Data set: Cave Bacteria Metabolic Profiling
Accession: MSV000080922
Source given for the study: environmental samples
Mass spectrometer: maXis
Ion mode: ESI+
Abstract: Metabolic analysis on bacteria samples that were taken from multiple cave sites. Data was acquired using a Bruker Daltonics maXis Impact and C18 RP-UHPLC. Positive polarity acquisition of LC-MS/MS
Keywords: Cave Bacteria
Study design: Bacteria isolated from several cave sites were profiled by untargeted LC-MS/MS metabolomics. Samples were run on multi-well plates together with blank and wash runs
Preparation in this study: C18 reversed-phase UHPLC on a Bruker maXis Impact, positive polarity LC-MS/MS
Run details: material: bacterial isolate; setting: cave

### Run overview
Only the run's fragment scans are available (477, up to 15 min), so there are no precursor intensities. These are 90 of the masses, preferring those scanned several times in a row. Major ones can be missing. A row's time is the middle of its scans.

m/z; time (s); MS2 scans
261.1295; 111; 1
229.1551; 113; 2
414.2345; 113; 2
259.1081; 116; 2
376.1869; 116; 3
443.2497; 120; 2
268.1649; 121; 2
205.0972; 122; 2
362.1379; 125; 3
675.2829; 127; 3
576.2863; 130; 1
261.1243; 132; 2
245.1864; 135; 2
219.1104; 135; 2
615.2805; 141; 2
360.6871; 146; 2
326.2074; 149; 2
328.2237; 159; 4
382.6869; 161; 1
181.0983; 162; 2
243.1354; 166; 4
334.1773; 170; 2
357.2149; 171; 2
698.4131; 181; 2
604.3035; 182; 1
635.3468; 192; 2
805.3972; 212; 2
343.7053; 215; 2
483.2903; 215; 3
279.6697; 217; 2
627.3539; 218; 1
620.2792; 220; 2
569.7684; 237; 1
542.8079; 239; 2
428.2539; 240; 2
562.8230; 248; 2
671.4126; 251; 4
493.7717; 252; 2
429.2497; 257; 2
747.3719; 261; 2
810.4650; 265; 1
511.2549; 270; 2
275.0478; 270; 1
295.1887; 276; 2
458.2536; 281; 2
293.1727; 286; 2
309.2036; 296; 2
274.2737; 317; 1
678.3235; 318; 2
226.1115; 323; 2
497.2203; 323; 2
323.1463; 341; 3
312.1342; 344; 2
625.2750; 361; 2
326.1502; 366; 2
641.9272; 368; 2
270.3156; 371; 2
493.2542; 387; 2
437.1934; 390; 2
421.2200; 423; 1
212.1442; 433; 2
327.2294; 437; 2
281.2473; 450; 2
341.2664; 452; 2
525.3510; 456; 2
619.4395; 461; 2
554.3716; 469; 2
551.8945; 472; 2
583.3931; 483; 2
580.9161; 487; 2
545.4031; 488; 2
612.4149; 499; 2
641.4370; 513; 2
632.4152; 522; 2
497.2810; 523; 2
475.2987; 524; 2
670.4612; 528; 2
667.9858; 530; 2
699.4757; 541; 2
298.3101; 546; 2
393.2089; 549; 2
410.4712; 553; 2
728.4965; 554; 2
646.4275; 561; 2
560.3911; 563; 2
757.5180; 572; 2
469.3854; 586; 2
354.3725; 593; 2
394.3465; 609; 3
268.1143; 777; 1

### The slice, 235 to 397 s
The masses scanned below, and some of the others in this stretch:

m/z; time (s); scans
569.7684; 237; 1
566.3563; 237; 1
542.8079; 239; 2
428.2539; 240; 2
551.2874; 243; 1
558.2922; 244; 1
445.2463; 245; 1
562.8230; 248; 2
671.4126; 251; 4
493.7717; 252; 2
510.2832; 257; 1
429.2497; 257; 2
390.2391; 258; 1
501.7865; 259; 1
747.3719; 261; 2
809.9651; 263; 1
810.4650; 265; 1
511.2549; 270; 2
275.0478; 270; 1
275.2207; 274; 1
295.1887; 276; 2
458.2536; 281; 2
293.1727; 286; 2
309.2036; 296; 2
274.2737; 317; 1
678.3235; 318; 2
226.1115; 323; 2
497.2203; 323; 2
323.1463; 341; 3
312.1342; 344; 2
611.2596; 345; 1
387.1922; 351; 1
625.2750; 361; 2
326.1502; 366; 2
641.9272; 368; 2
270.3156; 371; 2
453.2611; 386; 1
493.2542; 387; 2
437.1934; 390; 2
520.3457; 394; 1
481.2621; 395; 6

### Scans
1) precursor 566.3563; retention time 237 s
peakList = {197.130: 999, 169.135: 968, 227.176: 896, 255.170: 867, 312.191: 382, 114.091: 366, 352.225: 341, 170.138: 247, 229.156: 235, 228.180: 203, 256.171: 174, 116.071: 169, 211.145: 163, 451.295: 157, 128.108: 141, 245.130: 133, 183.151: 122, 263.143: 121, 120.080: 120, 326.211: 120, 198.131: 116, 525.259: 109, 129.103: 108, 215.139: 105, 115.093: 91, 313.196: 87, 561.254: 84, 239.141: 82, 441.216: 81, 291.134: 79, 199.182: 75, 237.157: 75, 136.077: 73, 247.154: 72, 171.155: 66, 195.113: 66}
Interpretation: Likely formula C28H47N5O7 ([M+H]+, ion C28H48N5O7+). Class: Polypeptides.
Peaks:
451.295 C23H39N4O5+
352.225 C18H30N3O4+
263.143 C19H19O+
255.170 C13H23N2O3+
237.157 C8H21N4O4+
229.156 C11H21N2O3+
227.176 C12H23N2O2+
215.139 C10H19N2O3+
211.145 C11H19N2O2+
199.182 C11H23N2O+
195.113 C10H15N2O2+
183.151 C10H19N2O+
169.135 C9H17N2O+
136.077 C8H10NO+
129.103 C6H13N2O+
128.108 C7H14NO+
120.080 C8H10N+
116.071 C5H10NO2+
114.091 C6H12NO+

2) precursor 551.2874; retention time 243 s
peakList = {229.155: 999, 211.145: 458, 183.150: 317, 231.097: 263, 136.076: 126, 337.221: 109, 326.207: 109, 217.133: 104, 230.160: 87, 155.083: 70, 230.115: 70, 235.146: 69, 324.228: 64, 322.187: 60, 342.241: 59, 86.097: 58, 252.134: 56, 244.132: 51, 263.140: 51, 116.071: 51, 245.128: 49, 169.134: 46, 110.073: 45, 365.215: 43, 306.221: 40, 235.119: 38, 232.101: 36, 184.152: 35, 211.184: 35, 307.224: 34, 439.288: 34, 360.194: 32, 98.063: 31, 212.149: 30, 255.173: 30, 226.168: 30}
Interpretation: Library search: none. Candidate ion formulas, none certain: C33H40N2NaO4+ 0.45. By mass alone: 116.071 C5H10NO2+, 86.097 C5H12N+.

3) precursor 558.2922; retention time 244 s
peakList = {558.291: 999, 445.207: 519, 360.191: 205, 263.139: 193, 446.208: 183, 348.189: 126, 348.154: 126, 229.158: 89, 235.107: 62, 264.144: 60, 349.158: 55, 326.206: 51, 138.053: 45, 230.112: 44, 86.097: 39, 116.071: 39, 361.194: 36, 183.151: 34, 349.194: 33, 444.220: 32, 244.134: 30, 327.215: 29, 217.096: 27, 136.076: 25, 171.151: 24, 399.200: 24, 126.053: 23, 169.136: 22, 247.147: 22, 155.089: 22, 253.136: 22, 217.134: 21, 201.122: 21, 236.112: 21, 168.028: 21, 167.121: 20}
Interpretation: Likely formula C26H41N5O7 ([M+Na]+, ion C26H41N5NaO7+).
Peaks:
558.291 C26H41N5NaO7+ (precursor)
253.136 C16H17N2O+
244.134 C15H18NO2+
217.134 C13H17N2O+
183.151 C10H19N2O+
136.076 C8H10NO+
126.053 C4H9NNaO2+
116.071 C5H10NO2+
86.097 C5H12N+

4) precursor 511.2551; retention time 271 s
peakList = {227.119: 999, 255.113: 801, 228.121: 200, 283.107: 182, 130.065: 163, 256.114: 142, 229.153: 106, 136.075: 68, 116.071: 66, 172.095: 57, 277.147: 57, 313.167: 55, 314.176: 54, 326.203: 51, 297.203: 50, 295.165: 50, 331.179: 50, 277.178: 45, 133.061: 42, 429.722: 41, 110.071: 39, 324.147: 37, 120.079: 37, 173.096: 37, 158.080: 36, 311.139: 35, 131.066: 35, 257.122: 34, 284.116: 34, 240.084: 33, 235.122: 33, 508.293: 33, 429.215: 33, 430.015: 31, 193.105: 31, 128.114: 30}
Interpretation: Likely formula C27H34N4O6 ([M+H]+, ion C27H35N4O6+). This scan alone may not settle the call.
Peaks:
314.176 C19H24NO3+
277.147 C17H17N4+
255.113 C15H15N2O2+
229.153 C11H21N2O3+
227.119 C14H15N2O+
136.075 C8H10NO+
133.061 C4H9N2O3+
130.065 C9H8N+
116.071 C5H10NO2+

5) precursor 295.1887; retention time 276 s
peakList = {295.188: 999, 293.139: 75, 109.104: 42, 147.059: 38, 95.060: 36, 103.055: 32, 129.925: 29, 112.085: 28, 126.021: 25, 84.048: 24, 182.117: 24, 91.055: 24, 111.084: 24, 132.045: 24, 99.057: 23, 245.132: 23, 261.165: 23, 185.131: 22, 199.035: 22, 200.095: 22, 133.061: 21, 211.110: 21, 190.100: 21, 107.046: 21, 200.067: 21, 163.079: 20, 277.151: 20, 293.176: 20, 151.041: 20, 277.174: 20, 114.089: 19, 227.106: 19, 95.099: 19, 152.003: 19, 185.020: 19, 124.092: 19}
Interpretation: Ion formula probably C15H28NaO4+. Another ion of the same compound would help confirm this.

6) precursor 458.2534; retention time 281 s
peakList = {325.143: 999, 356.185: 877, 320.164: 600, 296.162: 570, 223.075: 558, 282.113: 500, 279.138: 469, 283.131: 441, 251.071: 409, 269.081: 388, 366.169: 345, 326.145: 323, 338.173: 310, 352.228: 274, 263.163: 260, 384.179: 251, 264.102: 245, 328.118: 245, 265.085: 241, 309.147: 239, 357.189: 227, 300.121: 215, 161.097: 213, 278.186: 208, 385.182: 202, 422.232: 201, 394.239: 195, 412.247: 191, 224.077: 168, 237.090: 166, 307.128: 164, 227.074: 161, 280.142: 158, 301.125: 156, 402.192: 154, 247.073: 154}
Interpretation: Likely formula C26H35NO6 ([M+H]+, ion C26H36NO6+).
Peaks:
422.232 C26H32NO4+ loss of 2 H2O
412.247 C25H34NO4+ loss of CH2O2
402.192 C22H28NO6+ loss of C4H8
394.239 C25H32NO3+ loss of CH2O2 + H2O
384.179 C22H26NO5+ loss of C4H10O
356.185 C21H26NO4+
352.228 C23H30NO2+
338.173 C21H24NO3+
328.118 C18H18NO5+
325.143 C20H21O4+
309.147 C20H21O3+
300.121 C17H18NO4+
283.131 C18H19O3+
282.113 C17H16NO3+
279.138 C19H19O2+
269.081 C16H13O4+
263.163 C16H23O3+
251.071 C16H11O3+
247.073 C17H11O2+
237.090 C16H13O2+
223.075 C15H11O2+
161.097 C11H13O+

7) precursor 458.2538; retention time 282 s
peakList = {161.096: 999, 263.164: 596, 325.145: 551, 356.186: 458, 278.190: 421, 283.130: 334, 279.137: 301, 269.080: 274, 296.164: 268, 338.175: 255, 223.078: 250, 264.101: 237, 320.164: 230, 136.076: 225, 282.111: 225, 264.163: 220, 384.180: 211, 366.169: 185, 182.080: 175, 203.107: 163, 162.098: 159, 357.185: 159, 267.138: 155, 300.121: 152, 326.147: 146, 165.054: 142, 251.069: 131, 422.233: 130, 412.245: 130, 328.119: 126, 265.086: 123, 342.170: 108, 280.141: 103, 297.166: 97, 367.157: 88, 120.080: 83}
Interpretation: Likely formula C26H35NO6 ([M+H]+, ion C26H36NO6+).
Peaks:
422.233 C26H32NO4+ loss of 2 H2O
412.245 C25H34NO4+ loss of CH2O2
384.180 C22H26NO5+ loss of C4H10O
357.185 C25H25O2+
356.186 C21H26NO4+
342.170 C20H24NO4+
338.175 C21H24NO3+
328.119 C18H18NO5+
325.145 C20H21O4+
300.121 C17H18NO4+
296.164 C19H22NO2+
282.111 C17H16NO3+
279.137 C19H19O2+
278.190 C20H24N+
269.080 C16H13O4+
267.138 C18H19O2+
263.164 C16H23O3+
251.069 C16H11O3+
223.078 C15H11O2+
203.107 C13H15O2+
182.080 C9H12NO3+
165.054 C9H9O3+
161.096 C11H13O+
136.076 C8H10NO+
120.080 C8H10N+

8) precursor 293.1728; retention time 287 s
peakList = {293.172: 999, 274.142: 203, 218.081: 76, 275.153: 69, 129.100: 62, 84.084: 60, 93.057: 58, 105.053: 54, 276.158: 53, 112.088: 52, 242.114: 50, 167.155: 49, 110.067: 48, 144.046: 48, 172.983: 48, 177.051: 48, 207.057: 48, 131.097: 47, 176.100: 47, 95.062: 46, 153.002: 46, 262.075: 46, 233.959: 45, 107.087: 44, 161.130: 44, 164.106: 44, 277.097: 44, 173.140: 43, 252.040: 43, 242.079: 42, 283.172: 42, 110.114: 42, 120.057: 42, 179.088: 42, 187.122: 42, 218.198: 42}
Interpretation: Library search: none. No confident formula. Precursor loses C5H8O4 to 161.130. By mass alone: 167.155 C10H19N2+, 107.087 C8H11+, 95.062 C5H7N2+.

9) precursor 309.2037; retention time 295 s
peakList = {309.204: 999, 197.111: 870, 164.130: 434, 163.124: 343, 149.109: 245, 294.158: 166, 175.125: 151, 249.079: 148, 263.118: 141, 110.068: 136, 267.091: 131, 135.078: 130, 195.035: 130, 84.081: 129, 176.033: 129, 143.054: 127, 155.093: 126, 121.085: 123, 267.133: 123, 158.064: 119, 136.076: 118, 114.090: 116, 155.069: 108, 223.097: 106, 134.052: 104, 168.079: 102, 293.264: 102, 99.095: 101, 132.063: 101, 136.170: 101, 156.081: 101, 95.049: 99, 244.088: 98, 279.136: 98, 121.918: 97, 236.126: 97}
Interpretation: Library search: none. No confident formula. By mass alone: 121.085 C5H13O3+, 84.081 C5H10N+.

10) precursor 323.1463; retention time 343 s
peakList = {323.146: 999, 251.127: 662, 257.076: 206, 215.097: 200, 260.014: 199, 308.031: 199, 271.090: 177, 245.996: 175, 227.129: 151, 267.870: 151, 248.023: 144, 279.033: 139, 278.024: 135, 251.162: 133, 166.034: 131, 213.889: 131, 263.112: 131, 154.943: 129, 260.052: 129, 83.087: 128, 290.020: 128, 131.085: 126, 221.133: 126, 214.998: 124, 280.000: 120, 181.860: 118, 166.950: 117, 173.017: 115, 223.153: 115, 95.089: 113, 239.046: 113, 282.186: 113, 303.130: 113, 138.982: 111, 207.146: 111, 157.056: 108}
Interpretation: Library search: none. No confident formula. By mass alone: 83.087 C6H11+.

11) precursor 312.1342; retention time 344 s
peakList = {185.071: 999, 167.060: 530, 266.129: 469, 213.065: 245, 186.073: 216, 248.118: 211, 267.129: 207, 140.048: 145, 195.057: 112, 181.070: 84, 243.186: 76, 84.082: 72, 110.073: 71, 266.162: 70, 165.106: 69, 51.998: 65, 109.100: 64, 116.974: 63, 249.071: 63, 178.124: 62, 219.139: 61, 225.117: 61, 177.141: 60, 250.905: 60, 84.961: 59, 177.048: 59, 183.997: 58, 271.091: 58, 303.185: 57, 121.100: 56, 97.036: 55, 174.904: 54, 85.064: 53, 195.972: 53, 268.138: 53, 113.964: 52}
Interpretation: Tentatively CC(C)C(NC(=O)c1cc2c(cn1)[nH]c1ccccc12)C(=O)O (C17H17N3O3, [M+H]+).
Peaks:
266.129 C16H16N3O+ loss of CH2O2
248.118 C16H14N3+ loss of CH2O2 + H2O
213.065 C12H9N2O2+ loss of C5H9NO
195.057 C12H7N2O+
185.071 C11H9N2O+
167.060 C11H7N2+
121.100 C9H13+
109.100 C8H13+
85.064 C5H9O+
84.082 C5H10N+
Chance of each structure for C17H17N3O3 [M+H]+:
CC(C)C(NC(=O)c1cc2c(cn1)[nH]c1ccccc12)C(=O)O, p=0.52
CC(C)C(NC(=O)c1nccc2c1[nH]c1ccccc12)C(=O)O (in silico), p=0.05
none of these, p=0.43

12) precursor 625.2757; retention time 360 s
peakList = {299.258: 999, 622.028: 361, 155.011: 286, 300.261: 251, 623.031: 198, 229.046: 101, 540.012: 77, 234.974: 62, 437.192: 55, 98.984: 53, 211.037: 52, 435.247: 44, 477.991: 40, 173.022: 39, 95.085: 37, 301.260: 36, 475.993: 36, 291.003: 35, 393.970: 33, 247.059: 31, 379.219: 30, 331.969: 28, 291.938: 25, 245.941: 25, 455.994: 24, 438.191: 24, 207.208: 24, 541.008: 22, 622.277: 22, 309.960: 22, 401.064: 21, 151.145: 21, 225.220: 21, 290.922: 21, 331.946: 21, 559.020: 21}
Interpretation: Likely formula C24H50O14P2 ([M+H]+, ion C24H51O14P2+). Class: Glycerophospholipids.
Peaks:
299.258 C18H35O3+
229.046 C6H14O7P+
155.011 C3H8O5P+
98.984 H4O4P+

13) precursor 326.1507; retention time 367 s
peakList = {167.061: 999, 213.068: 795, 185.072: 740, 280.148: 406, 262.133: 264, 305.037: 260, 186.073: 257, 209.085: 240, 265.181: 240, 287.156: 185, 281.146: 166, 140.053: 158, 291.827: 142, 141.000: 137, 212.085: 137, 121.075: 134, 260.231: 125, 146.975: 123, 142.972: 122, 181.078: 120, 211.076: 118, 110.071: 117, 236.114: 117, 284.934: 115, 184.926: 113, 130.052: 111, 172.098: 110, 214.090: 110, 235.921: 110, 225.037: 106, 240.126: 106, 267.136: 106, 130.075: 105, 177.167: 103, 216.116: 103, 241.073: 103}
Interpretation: Likely formula C18H19N3O3 ([M+H]+, ion C18H20N3O3+).
Peaks:
262.133 C17H16N3+ loss of CH2O2 + H2O
211.076 C14H11O2+
185.072 C11H9N2O+
181.078 C12H9N2+
172.098 C8H14NO3+
167.061 C11H7N2+
121.075 C7H9N2+
110.071 C5H8N3+

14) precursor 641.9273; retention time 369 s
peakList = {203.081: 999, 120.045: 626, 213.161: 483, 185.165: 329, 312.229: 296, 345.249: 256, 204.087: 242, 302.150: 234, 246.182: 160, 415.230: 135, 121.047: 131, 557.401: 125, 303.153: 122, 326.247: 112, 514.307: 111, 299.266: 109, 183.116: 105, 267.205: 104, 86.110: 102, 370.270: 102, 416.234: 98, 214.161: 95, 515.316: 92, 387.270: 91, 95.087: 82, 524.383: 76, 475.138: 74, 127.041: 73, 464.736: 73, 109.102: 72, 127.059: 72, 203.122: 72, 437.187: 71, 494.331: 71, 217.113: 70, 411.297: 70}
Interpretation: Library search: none. No confident formula. By mass alone: 109.102 C8H13+, 95.087 C7H11+.

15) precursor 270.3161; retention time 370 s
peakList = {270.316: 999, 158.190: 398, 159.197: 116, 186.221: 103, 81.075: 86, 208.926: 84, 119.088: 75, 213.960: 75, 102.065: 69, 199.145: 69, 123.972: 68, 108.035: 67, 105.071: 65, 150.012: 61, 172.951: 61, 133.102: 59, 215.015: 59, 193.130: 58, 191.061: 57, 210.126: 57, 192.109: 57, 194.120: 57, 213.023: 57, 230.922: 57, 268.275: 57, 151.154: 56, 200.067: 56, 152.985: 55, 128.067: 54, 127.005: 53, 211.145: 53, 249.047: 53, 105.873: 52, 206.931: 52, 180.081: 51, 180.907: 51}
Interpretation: Ion formula probably C18H40N+.

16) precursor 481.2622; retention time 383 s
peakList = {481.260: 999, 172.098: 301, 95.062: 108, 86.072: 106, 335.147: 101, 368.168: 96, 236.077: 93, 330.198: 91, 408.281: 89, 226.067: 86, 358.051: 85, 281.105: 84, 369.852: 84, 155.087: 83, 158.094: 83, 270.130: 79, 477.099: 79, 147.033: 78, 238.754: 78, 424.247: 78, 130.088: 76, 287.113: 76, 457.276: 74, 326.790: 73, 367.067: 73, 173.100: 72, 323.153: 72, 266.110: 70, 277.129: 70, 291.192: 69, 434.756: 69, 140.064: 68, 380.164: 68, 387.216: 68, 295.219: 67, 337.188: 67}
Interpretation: Ion formula probably C22H42O9P+. Another ion of the same compound would help confirm this.

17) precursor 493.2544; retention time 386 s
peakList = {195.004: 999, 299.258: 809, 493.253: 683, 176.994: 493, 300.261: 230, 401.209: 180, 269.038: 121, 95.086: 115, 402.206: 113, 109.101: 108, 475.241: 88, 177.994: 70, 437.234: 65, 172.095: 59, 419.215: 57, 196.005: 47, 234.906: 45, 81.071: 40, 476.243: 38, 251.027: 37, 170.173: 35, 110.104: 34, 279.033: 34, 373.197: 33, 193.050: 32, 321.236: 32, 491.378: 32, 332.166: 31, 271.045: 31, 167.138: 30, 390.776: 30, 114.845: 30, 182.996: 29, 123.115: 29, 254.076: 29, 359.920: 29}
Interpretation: Probably LPG 15:0, C21H43O9P, as [M+Na]+.
Peaks:
493.253 C21H43NaO9P+ (precursor)
475.241 C21H41NaO8P+ loss of H2O
437.234 C20H38O8P+
299.258 C18H35O3+
109.101 C8H13+
95.086 C7H11+

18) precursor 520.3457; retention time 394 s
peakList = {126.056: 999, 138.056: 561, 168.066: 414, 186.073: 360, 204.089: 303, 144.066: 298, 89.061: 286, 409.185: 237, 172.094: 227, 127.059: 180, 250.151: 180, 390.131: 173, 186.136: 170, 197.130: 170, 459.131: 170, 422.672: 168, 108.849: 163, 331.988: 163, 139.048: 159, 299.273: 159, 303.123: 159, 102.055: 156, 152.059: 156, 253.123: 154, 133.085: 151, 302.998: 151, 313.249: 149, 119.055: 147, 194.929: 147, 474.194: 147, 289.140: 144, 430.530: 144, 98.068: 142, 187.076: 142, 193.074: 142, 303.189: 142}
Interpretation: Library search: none. No confident formula. By mass alone: 102.055 C4H8NO2+, 89.061 C4H9O2+. Commonly read as 89.061 (polyethylene glycol unit), though other structures fit.

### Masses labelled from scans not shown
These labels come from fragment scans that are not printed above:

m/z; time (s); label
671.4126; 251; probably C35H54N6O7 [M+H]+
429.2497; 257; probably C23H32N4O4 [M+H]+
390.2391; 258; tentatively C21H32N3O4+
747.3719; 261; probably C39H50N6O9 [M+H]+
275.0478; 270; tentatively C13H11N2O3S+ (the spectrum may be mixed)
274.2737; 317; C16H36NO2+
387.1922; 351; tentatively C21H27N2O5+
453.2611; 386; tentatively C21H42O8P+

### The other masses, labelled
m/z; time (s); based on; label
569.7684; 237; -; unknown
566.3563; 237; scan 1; probably C28H47N5O7 [M+H]+
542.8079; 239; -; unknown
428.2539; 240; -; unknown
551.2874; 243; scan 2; unknown
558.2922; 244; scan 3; probably C26H41N5O7 [M+Na]+
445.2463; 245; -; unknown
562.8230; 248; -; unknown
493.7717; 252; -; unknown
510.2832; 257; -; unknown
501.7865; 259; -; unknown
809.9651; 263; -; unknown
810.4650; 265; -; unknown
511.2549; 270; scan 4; probably C27H34N4O6 [M+H]+
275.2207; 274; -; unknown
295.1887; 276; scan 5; tentatively C15H28NaO4+
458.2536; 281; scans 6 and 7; probably C26H35NO6 [M+H]+
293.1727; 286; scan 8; unknown
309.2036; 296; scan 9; unknown
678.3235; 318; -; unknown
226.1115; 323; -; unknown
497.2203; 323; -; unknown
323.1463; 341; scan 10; unknown
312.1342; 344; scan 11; tentatively CC(C)C(NC(=O)c1cc2c(cn1)[nH]c1ccccc12)C(=O)O, C17H17N3O3 [M+H]+
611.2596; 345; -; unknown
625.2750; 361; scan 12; probably C24H50O14P2 [M+H]+
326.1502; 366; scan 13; probably C18H19N3O3 [M+H]+
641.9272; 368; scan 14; unknown
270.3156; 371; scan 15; tentatively C18H40N+
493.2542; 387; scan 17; likely LPG 15:0, C21H43O9P [M+Na]+
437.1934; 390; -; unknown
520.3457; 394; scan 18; unknown
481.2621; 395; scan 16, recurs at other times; tentatively C22H42O9P+ (perhaps background, or a peak's tail)